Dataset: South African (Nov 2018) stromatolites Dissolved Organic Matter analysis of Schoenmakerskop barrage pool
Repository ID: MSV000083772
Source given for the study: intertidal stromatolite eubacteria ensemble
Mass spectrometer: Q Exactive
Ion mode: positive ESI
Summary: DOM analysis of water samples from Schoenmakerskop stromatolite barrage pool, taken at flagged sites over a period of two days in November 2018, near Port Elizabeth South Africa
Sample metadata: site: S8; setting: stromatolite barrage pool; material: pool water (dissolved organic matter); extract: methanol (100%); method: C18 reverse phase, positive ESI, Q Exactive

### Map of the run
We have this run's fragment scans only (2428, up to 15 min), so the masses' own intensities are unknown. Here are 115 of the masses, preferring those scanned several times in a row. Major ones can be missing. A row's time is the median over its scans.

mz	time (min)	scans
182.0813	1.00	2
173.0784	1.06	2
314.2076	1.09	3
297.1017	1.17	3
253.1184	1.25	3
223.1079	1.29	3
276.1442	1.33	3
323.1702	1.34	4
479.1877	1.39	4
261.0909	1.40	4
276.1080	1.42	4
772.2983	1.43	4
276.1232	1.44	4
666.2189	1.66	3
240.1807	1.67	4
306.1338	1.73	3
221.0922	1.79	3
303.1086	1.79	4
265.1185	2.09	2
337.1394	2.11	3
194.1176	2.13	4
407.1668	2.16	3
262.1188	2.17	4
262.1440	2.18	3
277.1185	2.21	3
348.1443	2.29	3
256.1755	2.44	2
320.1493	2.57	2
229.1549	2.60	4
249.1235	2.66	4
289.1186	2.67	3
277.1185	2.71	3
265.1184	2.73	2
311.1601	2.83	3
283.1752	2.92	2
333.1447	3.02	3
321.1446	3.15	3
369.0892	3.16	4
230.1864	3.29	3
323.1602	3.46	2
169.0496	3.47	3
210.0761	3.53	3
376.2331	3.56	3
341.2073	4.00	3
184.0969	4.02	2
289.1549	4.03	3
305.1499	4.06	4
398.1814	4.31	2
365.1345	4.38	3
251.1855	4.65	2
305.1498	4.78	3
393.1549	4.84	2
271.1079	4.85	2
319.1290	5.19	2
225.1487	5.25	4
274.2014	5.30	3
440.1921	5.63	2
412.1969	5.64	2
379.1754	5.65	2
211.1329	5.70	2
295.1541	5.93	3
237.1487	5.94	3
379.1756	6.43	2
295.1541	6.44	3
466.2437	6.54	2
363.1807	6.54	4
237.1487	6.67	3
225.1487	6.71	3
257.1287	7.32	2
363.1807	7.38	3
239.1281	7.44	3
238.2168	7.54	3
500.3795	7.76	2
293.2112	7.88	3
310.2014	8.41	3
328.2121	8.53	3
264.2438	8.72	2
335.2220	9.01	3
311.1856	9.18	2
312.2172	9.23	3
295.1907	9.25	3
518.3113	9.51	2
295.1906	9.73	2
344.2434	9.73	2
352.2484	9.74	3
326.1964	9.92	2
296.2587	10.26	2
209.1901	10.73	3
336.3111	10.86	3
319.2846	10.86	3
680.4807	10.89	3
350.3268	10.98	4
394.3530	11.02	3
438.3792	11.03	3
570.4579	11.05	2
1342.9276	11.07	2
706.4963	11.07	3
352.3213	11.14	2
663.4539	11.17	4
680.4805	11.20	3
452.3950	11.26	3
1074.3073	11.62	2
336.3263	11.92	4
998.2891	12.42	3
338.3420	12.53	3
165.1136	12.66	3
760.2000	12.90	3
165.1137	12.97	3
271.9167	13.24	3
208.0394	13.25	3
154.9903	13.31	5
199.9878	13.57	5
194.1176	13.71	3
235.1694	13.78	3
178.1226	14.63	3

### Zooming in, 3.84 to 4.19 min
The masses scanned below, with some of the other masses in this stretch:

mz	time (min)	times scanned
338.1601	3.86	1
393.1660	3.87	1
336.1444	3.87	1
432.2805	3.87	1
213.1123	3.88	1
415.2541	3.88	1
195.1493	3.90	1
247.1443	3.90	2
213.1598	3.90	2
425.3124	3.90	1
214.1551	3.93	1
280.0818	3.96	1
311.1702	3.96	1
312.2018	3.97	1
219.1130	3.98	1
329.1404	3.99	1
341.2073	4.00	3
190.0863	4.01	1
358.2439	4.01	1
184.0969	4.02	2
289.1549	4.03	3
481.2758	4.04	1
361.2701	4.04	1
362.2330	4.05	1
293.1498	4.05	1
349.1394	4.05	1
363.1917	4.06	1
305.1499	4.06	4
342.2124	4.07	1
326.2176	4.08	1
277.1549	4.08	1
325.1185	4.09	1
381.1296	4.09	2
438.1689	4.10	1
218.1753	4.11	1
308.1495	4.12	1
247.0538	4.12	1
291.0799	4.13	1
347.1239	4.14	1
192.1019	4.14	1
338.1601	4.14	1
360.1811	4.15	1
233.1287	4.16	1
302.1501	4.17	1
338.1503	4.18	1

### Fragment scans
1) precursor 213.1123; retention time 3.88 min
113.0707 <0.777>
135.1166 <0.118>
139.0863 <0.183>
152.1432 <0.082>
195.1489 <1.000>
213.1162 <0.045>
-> Ion formula C11H17O4+; adduct and structure open. This scan alone may not settle the call. Much of the strong signal is not assigned to this ion.

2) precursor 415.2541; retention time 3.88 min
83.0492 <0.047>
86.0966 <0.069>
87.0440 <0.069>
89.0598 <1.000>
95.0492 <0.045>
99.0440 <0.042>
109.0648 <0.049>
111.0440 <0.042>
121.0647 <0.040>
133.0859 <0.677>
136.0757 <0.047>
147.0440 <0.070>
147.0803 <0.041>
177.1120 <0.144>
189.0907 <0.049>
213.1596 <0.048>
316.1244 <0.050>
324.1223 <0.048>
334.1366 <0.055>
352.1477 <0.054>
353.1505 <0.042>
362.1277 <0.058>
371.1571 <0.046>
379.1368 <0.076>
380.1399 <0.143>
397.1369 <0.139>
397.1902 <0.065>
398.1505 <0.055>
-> [M+H]+ of C18H38O10, probably Nonaethylene glycol, OCCOCCOCCOCCOCCOCCOCCOCCOCCO. Estimated probability 0.83.
Candidates for C18H38O10 [M+H]+, with the chance of each: Nonaethylene glycol, OCCOCCOCCOCCOCCOCCOCCOCCOCCO: 83% | other: 17%
Peak assignments: 83.0492 C5H7O+ | 87.0440 C4H7O2+ | 89.0598 C4H9O2+ from *CCOCCO | 95.0492 C6H7O+ | 99.0440 C5H7O2+ | 109.0648 C7H9O+ | 111.0440 C6H7O2+ | 121.0647 C8H9O+ | 147.0440 C9H7O2+ | 147.0803 C10H11O+ | 177.1120 C8H17O4+ from *CCOCCOCCOCCO | 189.0907 C12H13O2+

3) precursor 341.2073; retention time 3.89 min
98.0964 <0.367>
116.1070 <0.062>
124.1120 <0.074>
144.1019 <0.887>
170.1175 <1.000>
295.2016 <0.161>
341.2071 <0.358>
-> [M+H]+ of C17H28N2O5: Perindoprilat, CCCC(NC(C)C(=O)N1C(C(=O)O)CC2CCCCC21)C(=O)O, or an isomer much like it. Estimated probability 0.98. Likely class: Carboxylic acids and derivatives.
Peak assignments: 98.0964 C6H12N+ | 116.1070 C6H14NO+ | 124.1120 C8H14N+ | 144.1019 C7H14NO2+ | 170.1175 C9H16NO2+ | 295.2016 C16H27N2O3+ (loss of CH2O2) | 341.2071 precursor

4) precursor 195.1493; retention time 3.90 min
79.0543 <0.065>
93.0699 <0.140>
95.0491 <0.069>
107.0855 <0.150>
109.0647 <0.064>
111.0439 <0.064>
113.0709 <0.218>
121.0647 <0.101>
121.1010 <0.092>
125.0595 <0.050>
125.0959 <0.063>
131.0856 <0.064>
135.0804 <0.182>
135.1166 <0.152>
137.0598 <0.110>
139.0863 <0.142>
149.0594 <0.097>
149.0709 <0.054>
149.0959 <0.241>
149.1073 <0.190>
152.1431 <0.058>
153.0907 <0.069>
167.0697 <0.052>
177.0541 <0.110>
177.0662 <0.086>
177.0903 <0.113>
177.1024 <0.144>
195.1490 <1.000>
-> Best ion formula, uncertain: C11H19N2O+. Estimated probability 0.59.
Peak assignments: 79.0543 C6H7+ | 93.0699 C7H9+ | 95.0491 C6H7O+ | 107.0855 C8H11+ (loss of C3H8N2O) | 109.0647 C7H9O+ (loss of C4H10N2) | 113.0709 C5H9N2O+ (loss of C6H10) | 121.0647 C8H9O+ (loss of C3H10N2) | 125.0959 C8H13O+ (loss of C3H6N2) | 131.0856 C10H11+ | 135.0804 C9H11O+ (loss of C2H8N2) | 135.1166 C10H15+ (loss of CH4N2O) | 139.0863 C7H11N2O+ (loss of C4H8) | 149.0959 C10H13O+ (loss of CH6N2) | 149.1073 C9H13N2+ (loss of C2H6O) | 152.1431 C10H18N+ (loss of HNCO) | 195.1490 precursor

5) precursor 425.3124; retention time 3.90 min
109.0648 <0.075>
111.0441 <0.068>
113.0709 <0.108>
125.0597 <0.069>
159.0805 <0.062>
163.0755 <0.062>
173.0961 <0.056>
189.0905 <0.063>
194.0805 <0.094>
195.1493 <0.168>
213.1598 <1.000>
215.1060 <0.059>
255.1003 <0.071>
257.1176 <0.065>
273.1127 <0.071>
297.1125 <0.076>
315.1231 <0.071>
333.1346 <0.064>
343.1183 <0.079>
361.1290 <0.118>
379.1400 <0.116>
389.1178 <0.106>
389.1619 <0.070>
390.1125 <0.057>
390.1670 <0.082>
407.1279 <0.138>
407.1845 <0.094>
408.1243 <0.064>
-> Best ion formula, uncertain: C22H41N4O4+. Estimated probability 0.82.
Peak assignments: 109.0648 C7H9O+ | 111.0441 C6H7O2+ | 113.0709 C5H9N2O+ | 125.0597 C7H9O2+ | 159.0805 C11H11O+ | 163.0755 C10H11O2+ | 173.0961 C12H13O+ | 189.0905 C12H13O2+ | 194.0805 C10H12NO3+ | 195.1493 C11H19N2O+ | 213.1598 C11H21N2O2+ | 215.1060 C14H15O2+

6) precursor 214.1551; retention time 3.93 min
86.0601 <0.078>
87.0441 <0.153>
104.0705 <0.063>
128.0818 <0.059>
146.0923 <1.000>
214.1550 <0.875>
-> Ion C10H20N3O2+, likely [M+H]+ of C10H19N3O2; structure open. Estimated probability 0.99.
Candidates for C10H19N3O2 [M+H]+, with the chance of each: CC(C)=CCNC(N)=NCCCC(=O)O: 21% | N-(3-carboxypropyl)-N-(3-methyl-2-butenyl) guanidine, CC(C)=CCN(CCCC(=O)O)C(=N)N: 10% | CC(C)=CCOC(=O)CCCN=C(N)N (in silico): 6% | other: 63%
Peak assignments: 86.0601 C4H8NO+ | 87.0441 C4H7O2+ | 104.0705 C4H10NO2+ | 128.0818 C5H10N3O+ (loss of C5H10O) | 146.0923 C5H12N3O2+ (loss of C5H8) | 214.1550 precursor

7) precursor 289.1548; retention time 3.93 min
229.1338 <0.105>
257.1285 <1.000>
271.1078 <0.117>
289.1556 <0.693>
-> [M+H]+ of C16H20N2O3; best candidate, uncertain: COC(=O)c1ccc(C)cc1C1=NC(C)(C(C)C)C(=O)N1. Estimated probability 0.62.
Candidates for C16H20N2O3 [M+H]+, with the chance of each: COC(=O)c1ccc(C)cc1C1=NC(C)(C(C)C)C(=O)N1: 62% | Imazamethabenz methyl (meta), COC(=O)c1cc(C)ccc1C1=NC(C)(C(C)C)C(=O)N1: 16% | Rollipyrrole, C=CC1=C(C)C(=O)NC1(C=C1NC(=O)C(CC)=C1C)OC: 6% | CCC1=C(C)C(=O)NC1=Cc1[nH]c(C)c(C(=O)OC)c1C: 4% | other: 12%
Peak assignments: 229.1338 C14H17N2O+ (loss of C2H4O2) | 257.1285 C15H17N2O2+ (loss of CH4O) | 289.1556 precursor

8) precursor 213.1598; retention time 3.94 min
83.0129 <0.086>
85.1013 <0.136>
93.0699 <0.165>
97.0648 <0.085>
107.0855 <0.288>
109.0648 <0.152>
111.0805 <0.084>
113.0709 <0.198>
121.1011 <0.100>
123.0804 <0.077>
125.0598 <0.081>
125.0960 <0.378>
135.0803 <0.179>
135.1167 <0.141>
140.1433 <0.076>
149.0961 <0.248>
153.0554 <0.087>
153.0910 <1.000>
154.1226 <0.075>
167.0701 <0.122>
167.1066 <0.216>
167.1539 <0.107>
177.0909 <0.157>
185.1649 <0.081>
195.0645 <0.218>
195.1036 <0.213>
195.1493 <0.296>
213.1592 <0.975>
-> Ion formula C11H21N2O2+; adduct and structure open. Estimated probability 0.95.
Peak assignments: 83.0129 C4H3O2+ | 85.1013 C6H13+ | 93.0699 C7H9+ | 97.0648 C6H9O+ | 107.0855 C8H11+ | 109.0648 C7H9O+ | 111.0805 C7H11O+ | 113.0709 C5H9N2O+ | 123.0804 C8H11O+ (loss of C3H10N2O) | 125.0598 C7H9O2+ (loss of C4H12N2) | 125.0960 C8H13O+ (loss of C3H8N2O) | 135.0803 C9H11O+ | 135.1167 C10H15+ (loss of CH6N2O2) | 140.1433 C9H18N+ (loss of C2H3NO2) | 149.0961 C10H13O+ | 153.0910 C9H13O2+ (loss of C2H8N2) | 154.1226 C9H16NO+ (loss of C2H5NO) | 167.1066 C10H15O2+ (loss of CH6N2) | 167.1539 C10H19N2+ (loss of CH2O2) | 185.1649 C10H21N2O+ (loss of CO) | 195.1493 C11H19N2O+ (loss of H2O) | 213.1592 precursor

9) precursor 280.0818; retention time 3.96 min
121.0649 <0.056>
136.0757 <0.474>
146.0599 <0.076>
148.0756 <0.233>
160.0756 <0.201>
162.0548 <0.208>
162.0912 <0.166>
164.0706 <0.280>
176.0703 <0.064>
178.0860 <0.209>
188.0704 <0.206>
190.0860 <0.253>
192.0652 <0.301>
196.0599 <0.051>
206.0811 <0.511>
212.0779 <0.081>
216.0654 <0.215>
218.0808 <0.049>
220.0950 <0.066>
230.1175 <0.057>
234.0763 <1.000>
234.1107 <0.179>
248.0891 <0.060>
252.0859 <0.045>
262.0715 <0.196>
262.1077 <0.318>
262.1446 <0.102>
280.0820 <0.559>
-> Ion formula C13H14NO6+; adduct and structure open. Estimated probability 1.00.
Peak assignments: 121.0649 C8H9O+ | 136.0757 C8H10NO+ | 146.0599 C9H8NO+ | 148.0756 C9H10NO+ | 160.0756 C10H10NO+ | 162.0548 C9H8NO2+ | 162.0912 C10H12NO+ | 164.0706 C9H10NO2+ | 176.0703 C10H10NO2+ | 178.0860 C10H12NO2+ | 188.0704 C11H10NO2+ (loss of C2H4O4) | 190.0860 C11H12NO2+ (loss of C2H2O4) | 192.0652 C10H10NO3+ (loss of C3H4O3) | 196.0599 C9H10NO4+ (loss of C4H4O2) | 206.0811 C11H12NO3+ (loss of C2H2O3) | 216.0654 C12H10NO3+ (loss of CH2O2 + H2O) | 218.0808 C12H12NO3+ (loss of CH2O3) | 234.0763 C12H12NO4+ (loss of CH2O2) | 252.0859 C12H14NO5+ (loss of CO) | 262.0715 C13H12NO5+ (loss of H2O) | 280.0820 precursor

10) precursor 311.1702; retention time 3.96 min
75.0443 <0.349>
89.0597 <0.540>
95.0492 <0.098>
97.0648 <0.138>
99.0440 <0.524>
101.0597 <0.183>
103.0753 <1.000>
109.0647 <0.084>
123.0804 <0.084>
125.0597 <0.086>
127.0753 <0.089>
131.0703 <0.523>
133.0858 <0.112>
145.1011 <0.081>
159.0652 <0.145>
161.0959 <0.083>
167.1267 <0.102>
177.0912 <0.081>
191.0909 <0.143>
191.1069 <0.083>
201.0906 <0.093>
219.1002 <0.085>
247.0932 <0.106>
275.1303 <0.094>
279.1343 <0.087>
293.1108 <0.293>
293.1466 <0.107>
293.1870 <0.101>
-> Ion C13H27O8+, likely [M+H]+ of C13H26O8; structure open. This scan alone may not settle the call. Estimated probability 0.72.
Peak assignments: 75.0443 C3H7O2+ | 89.0597 C4H9O2+ | 95.0492 C6H7O+ | 97.0648 C6H9O+ | 99.0440 C5H7O2+ | 101.0597 C5H9O2+ | 103.0753 C5H11O2+ | 109.0647 C7H9O+ | 123.0804 C8H11O+ | 125.0597 C7H9O2+ | 127.0753 C7H11O2+ | 131.0703 C6H11O3+ | 145.1011 C11H13+ | 159.0652 C7H11O4+ | 161.0959 C11H13O+ | 177.0912 C11H13O2+ | 191.0909 C8H15O5+ | 191.1069 C12H15O2+

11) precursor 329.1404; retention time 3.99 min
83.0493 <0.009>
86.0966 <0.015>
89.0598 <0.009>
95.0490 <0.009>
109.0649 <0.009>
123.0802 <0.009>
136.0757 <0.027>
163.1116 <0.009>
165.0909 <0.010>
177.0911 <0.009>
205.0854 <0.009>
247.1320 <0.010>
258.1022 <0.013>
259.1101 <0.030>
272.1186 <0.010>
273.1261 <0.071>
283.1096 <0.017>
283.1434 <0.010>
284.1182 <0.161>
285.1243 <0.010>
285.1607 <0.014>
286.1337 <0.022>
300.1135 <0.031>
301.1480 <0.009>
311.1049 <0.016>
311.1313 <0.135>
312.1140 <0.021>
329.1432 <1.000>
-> Mass differences fit NH3 to 312.1140, HNCO to 286.1337, CH3NO to 284.1182. By mass alone: 163.1116 C11H15O+, 136.0757 C8H10NO+, 123.0802 C8H11O+, 109.0649 C7H9O+, 95.0490 C6H7O+, 89.0598 C4H9O2+, 86.0966 C5H12N+, 83.0493 C5H7O+. Often a marker: 136.0757 (tyrosine immonium); isomers are possible.

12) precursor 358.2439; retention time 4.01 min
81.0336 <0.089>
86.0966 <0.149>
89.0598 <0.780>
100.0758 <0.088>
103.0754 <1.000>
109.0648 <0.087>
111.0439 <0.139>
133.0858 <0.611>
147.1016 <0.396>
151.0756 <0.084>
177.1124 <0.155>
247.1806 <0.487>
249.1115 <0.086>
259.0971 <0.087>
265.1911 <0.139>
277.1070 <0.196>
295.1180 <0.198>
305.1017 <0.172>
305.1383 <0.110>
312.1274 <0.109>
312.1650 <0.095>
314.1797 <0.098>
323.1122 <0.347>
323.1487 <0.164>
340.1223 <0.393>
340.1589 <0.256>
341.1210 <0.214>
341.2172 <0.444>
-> Ion C15H36NO8+, likely [M+NH4]+ of C15H32O8; structure open. Estimated probability 0.75. Likely class: Organooxygen compounds.
Candidates for C15H32O8 [M+NH4]+, with the chance of each: COCCOCCOCCOCCOCCOCCOCCO: 38% | other: 62%
Peak assignments: 81.0336 C5H5O+ | 89.0598 C4H9O2+ | 103.0754 C5H11O2+ | 109.0648 C7H9O+ | 111.0439 C6H7O2+ | 147.1016 C7H15O3+ | 151.0756 C9H11O2+ | 177.1124 C8H17O4+ | 341.2172 C15H33O8+ (loss of NH3)

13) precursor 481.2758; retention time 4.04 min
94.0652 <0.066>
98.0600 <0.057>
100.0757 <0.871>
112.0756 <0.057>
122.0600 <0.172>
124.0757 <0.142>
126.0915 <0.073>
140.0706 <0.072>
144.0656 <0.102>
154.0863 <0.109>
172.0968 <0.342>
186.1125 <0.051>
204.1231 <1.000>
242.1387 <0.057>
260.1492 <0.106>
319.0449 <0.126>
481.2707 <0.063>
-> Formula candidates: C21H41N2O10+ 0.62. If C21H41N2O10+: fragment formulas: 260.1492 C12H22NO5+, 242.1387 C12H20NO4+, 204.1231 C9H18NO4+, 186.1125 C9H16NO3+, 172.0968 C8H14NO3+, 154.0863 C8H12NO2+, 144.0656 C6H10NO3+, 140.0706 C7H10NO2+, 126.0915 C7H12NO+, 124.0757 C7H10NO+, 122.0600 C7H8NO+, 112.0756 C6H10NO+, 100.0757 C5H10NO+, 98.0600 C5H8NO+, 94.0652 C6H8N+.

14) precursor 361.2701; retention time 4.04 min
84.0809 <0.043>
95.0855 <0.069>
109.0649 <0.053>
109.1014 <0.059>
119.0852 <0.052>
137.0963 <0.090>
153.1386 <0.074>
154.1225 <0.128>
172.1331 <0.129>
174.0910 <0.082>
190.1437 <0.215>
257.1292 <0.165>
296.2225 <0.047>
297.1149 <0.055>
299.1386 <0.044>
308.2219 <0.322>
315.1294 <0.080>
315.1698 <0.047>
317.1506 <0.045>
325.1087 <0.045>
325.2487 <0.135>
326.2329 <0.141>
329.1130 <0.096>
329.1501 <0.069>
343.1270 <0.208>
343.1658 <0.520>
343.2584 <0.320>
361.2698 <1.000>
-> Ion C18H37N2O5+, likely [M+H]+ of C18H36N2O5; structure open. Estimated probability 0.77.
Peak assignments: 84.0809 C5H10N+ | 95.0855 C7H11+ | 109.0649 C7H9O+ | 109.1014 C8H13+ | 119.0852 C9H11+ | 137.0963 C9H13O+ | 153.1386 C9H17N2+ | 154.1225 C9H16NO+ | 172.1331 C9H18NO2+ | 174.0910 C11H12NO+ | 190.1437 C9H20NO3+ | 296.2225 C17H30NO3+ | 308.2219 C18H30NO3+ (loss of 2 H2O + NH3) | 325.2487 C18H33N2O3+ (loss of 2 H2O) | 326.2329 C18H32NO4+ (loss of H2O + NH3) | 343.2584 C18H35N2O4+ (loss of H2O) | 361.2698 precursor

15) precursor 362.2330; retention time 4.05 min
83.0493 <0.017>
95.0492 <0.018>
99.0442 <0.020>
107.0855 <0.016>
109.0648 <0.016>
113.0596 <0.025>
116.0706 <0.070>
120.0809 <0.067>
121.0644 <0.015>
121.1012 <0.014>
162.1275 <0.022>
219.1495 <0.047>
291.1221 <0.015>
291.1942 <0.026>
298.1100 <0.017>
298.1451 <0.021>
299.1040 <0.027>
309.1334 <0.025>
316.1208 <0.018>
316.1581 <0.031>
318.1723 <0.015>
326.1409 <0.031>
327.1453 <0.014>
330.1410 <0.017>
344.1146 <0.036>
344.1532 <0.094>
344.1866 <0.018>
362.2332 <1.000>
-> By mass alone: 162.1275 C11H16N+, 121.0644 C8H9O+, 120.0809 C8H10N+, 116.0706 C5H10NO2+, 113.0596 C6H9O2+, 109.0648 C7H9O+, 107.0855 C8H11+, 99.0442 C5H7O2+, 95.0492 C6H7O+, 83.0493 C5H7O+. Often a marker: 120.0809 (phenylalanine immonium); isomers are possible.

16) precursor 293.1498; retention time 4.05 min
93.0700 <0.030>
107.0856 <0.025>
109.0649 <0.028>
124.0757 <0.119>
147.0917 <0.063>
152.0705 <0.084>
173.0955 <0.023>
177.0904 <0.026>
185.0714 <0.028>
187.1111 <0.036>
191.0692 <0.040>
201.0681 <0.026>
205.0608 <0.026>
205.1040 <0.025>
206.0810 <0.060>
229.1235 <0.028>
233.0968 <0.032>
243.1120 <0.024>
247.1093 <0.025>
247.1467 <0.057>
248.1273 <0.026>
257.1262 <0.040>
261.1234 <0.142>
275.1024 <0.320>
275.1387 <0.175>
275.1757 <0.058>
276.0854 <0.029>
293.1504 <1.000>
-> Best ion formula, uncertain: C15H21N2O4+. Estimated probability 0.60.
Peak assignments: 93.0700 C7H9+ | 107.0856 C8H11+ | 109.0649 C7H9O+ | 124.0757 C7H10NO+ | 147.0917 C9H11N2+ | 152.0705 C8H10NO2+ | 173.0955 C12H13O+ | 177.0904 C11H13O2+ | 187.1111 C13H15O+ | 205.0608 C10H9N2O3+ (loss of C5H12O) | 206.0810 C11H12NO3+ (loss of C4H9NO) | 243.1120 C14H15N2O2+ | 248.1273 C14H18NO3+ (loss of CH3NO) | 261.1234 C14H17N2O3+ (loss of CH4O) | 275.1387 C15H19N2O3+ (loss of H2O) | 293.1504 precursor

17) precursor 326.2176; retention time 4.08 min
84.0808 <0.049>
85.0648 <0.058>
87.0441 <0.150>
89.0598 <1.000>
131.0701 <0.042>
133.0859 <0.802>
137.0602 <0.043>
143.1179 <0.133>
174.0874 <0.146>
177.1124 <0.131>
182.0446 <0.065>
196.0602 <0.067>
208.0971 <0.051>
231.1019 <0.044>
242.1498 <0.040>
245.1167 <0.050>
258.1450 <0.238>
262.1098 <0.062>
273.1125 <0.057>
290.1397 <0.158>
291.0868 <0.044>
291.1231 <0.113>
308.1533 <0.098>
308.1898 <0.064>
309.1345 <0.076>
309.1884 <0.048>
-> By mass alone: 174.0874 C6H12N3O3+, 143.1179 C7H15N2O+, 89.0598 C4H9O2+, 87.0441 C4H7O2+, 85.0648 C5H9O+. Often a marker: 89.0598 (polyethylene glycol unit); isomers are possible. Formula candidates: C14H32NO7+ 0.42.

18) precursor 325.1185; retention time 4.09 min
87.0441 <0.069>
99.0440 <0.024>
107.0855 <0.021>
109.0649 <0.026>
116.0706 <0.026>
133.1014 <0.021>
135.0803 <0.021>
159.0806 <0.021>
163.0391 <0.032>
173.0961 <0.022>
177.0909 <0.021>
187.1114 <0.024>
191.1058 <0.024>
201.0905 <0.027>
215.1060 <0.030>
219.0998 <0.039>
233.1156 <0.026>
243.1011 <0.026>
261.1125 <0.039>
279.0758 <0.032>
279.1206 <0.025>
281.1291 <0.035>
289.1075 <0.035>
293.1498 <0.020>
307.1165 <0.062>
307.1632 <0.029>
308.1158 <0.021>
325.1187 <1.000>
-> Mass differences fit CO2 to 281.1291, C2H6O to 279.0758. By mass alone: 135.0803 C9H11O+, 116.0706 C5H10NO2+, 109.0649 C7H9O+, 107.0855 C8H11+, 99.0440 C5H7O2+, 87.0441 C4H7O2+.

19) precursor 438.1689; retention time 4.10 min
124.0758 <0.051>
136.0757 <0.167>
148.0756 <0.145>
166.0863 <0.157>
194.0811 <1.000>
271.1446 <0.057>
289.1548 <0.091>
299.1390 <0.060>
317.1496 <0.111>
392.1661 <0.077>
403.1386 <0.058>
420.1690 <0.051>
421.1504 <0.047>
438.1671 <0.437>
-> Ion C20H28N3O6S+, likely [M+H]+ of C20H27N3O6S; structure open. Estimated probability 0.86.
Peak assignments: 124.0758 C7H10NO+ | 136.0757 C8H10NO+ | 148.0756 C9H10NO+ | 166.0863 C9H12NO2+ | 194.0811 C10H12NO3+ | 271.1446 C16H19N2O2+ | 289.1548 C16H21N2O3+ | 299.1390 C17H19N2O3+ | 317.1496 C17H21N2O4+ | 438.1671 precursor

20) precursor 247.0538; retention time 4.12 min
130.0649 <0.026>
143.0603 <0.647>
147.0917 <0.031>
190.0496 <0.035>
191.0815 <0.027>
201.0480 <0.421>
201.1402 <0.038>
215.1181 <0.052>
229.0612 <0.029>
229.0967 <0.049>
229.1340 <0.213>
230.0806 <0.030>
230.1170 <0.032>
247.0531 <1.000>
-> [M+H]+ of C12H10N2O2S; best candidate, uncertain: Dihydrocamalexic acid, O=C(O)C1CSC(c2c[nH]c3ccccc23)=N1. Estimated probability 0.57. Likely class: Carboxylic acids and derivatives.
Candidates for C12H10N2O2S [M+H]+, with the chance of each: Dihydrocamalexic acid, O=C(O)C1CSC(c2c[nH]c3ccccc23)=N1: 57% | O=C(O)C1CSC(c2cccc3[nH]ccc23)=N1: 3% | other: 40%
Peak assignments: 130.0649 C9H8N+ | 143.0603 C9H7N2+ | 147.0917 C9H11N2+ (loss of C3O2S) | 201.0480 C11H9N2S+ (loss of CH2O2) | 247.0531 precursor

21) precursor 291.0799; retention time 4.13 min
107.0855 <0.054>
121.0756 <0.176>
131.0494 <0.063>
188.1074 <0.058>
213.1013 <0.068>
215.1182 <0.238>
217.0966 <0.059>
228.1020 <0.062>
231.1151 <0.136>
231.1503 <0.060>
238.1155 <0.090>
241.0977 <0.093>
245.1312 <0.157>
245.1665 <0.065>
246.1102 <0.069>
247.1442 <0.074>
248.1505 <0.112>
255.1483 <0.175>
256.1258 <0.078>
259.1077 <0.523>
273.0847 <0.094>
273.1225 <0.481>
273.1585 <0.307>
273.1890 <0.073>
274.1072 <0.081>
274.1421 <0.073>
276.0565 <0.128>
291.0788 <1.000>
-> Best ion formula, uncertain: C14H15N2O3S+. The call may need more than this one scan.

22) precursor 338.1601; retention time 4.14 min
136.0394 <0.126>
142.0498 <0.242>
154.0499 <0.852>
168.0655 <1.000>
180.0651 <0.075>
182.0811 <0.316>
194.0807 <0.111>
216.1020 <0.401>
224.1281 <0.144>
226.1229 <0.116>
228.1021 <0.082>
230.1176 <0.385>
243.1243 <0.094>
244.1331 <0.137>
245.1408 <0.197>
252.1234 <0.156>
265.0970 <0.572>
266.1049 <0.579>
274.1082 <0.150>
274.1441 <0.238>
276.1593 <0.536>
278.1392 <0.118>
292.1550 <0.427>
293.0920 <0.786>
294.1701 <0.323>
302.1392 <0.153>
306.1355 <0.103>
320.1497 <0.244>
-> Mass differences fit H2O to 320.1497, CO2 to 294.1701, CH2O2 to 292.1550, CH2O2 + H2O to 274.1441. By mass alone: 168.0655 C8H10NO3+, 154.0499 C7H8NO3+, 142.0498 C6H8NO3+.

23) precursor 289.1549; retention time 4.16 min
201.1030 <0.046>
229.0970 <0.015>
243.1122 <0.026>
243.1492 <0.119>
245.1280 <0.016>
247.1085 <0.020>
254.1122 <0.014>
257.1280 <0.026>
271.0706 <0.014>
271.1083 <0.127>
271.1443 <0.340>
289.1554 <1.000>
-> Best ion formula, uncertain: C16H21N2O3+. Estimated probability 0.82.
Peak assignments: 201.1030 C12H13N2O+ (loss of C4H8O2) | 229.0970 C13H13N2O2+ (loss of C3H8O) | 243.1122 C14H15N2O2+ (loss of C2H6O) | 243.1492 C15H19N2O+ (loss of CH2O2) | 245.1280 C14H17N2O2+ (loss of C2H4O) | 247.1085 C13H15N2O3+ (loss of C3H6) | 257.1280 C15H17N2O2+ (loss of CH4O) | 271.1443 C16H19N2O2+ (loss of H2O) | 289.1554 precursor

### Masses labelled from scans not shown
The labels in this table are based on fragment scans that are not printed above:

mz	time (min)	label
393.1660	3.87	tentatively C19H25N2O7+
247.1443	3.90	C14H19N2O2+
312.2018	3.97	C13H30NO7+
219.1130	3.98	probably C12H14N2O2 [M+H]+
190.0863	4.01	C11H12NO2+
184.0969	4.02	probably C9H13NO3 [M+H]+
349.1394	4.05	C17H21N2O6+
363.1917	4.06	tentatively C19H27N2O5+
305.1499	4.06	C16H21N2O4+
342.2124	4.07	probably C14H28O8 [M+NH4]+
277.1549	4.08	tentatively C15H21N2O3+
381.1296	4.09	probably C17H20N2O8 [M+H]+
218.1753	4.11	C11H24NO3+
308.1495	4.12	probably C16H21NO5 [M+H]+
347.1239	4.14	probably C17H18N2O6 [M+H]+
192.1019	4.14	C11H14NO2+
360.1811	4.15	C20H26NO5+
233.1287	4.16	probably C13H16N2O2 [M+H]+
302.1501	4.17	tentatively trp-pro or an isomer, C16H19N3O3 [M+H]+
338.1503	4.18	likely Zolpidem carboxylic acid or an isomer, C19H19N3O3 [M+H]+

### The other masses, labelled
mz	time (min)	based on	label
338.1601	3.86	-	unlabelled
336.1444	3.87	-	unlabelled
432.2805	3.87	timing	probably [M+NH4]+ of the molecule that gives 415.2541 (likely Nonaethylene glycol), usually a lab contaminant
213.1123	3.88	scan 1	probably C11H17O4+ (the spectrum may be mixed)
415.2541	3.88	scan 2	likely Nonaethylene glycol, C18H38O10 [M+H]+, usually a lab contaminant
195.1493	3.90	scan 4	tentatively C11H19N2O+
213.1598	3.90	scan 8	C11H21N2O2+
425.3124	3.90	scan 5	tentatively C22H41N4O4+
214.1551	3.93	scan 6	probably C10H19N3O2 [M+H]+
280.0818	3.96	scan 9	C13H14NO6+
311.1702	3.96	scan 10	probably C13H26O8 [M+H]+
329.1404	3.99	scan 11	unlabelled
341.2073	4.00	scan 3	Perindoprilat or an isomer, C17H28N2O5 [M+H]+
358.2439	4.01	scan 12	probably C15H32O8 [M+NH4]+
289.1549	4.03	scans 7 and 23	tentatively COC(=O)c1ccc(C)cc1C1=NC(C)(C(C)C)C(=O)N1, C16H20N2O3 [M+H]+
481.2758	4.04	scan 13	unlabelled
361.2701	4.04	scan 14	probably C18H36N2O5 [M+H]+
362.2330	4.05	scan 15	unlabelled
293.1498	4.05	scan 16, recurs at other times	tentatively C15H21N2O4+ (perhaps background, or a peak's tail)
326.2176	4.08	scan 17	unlabelled
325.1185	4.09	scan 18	unlabelled
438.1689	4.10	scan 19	probably C20H27N3O6S [M+H]+
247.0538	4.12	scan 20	tentatively Dihydrocamalexic acid, C12H10N2O2S [M+H]+
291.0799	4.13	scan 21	tentatively C14H15N2O3S+
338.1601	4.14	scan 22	unlabelled

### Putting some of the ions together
- At 3.88 min, 2 masses probably come from one molecule, likely Nonaethylene glycol (C18H38O10), usually a lab contaminant: 415.2541 [M+H]+ and 432.2805 [M+NH4]+.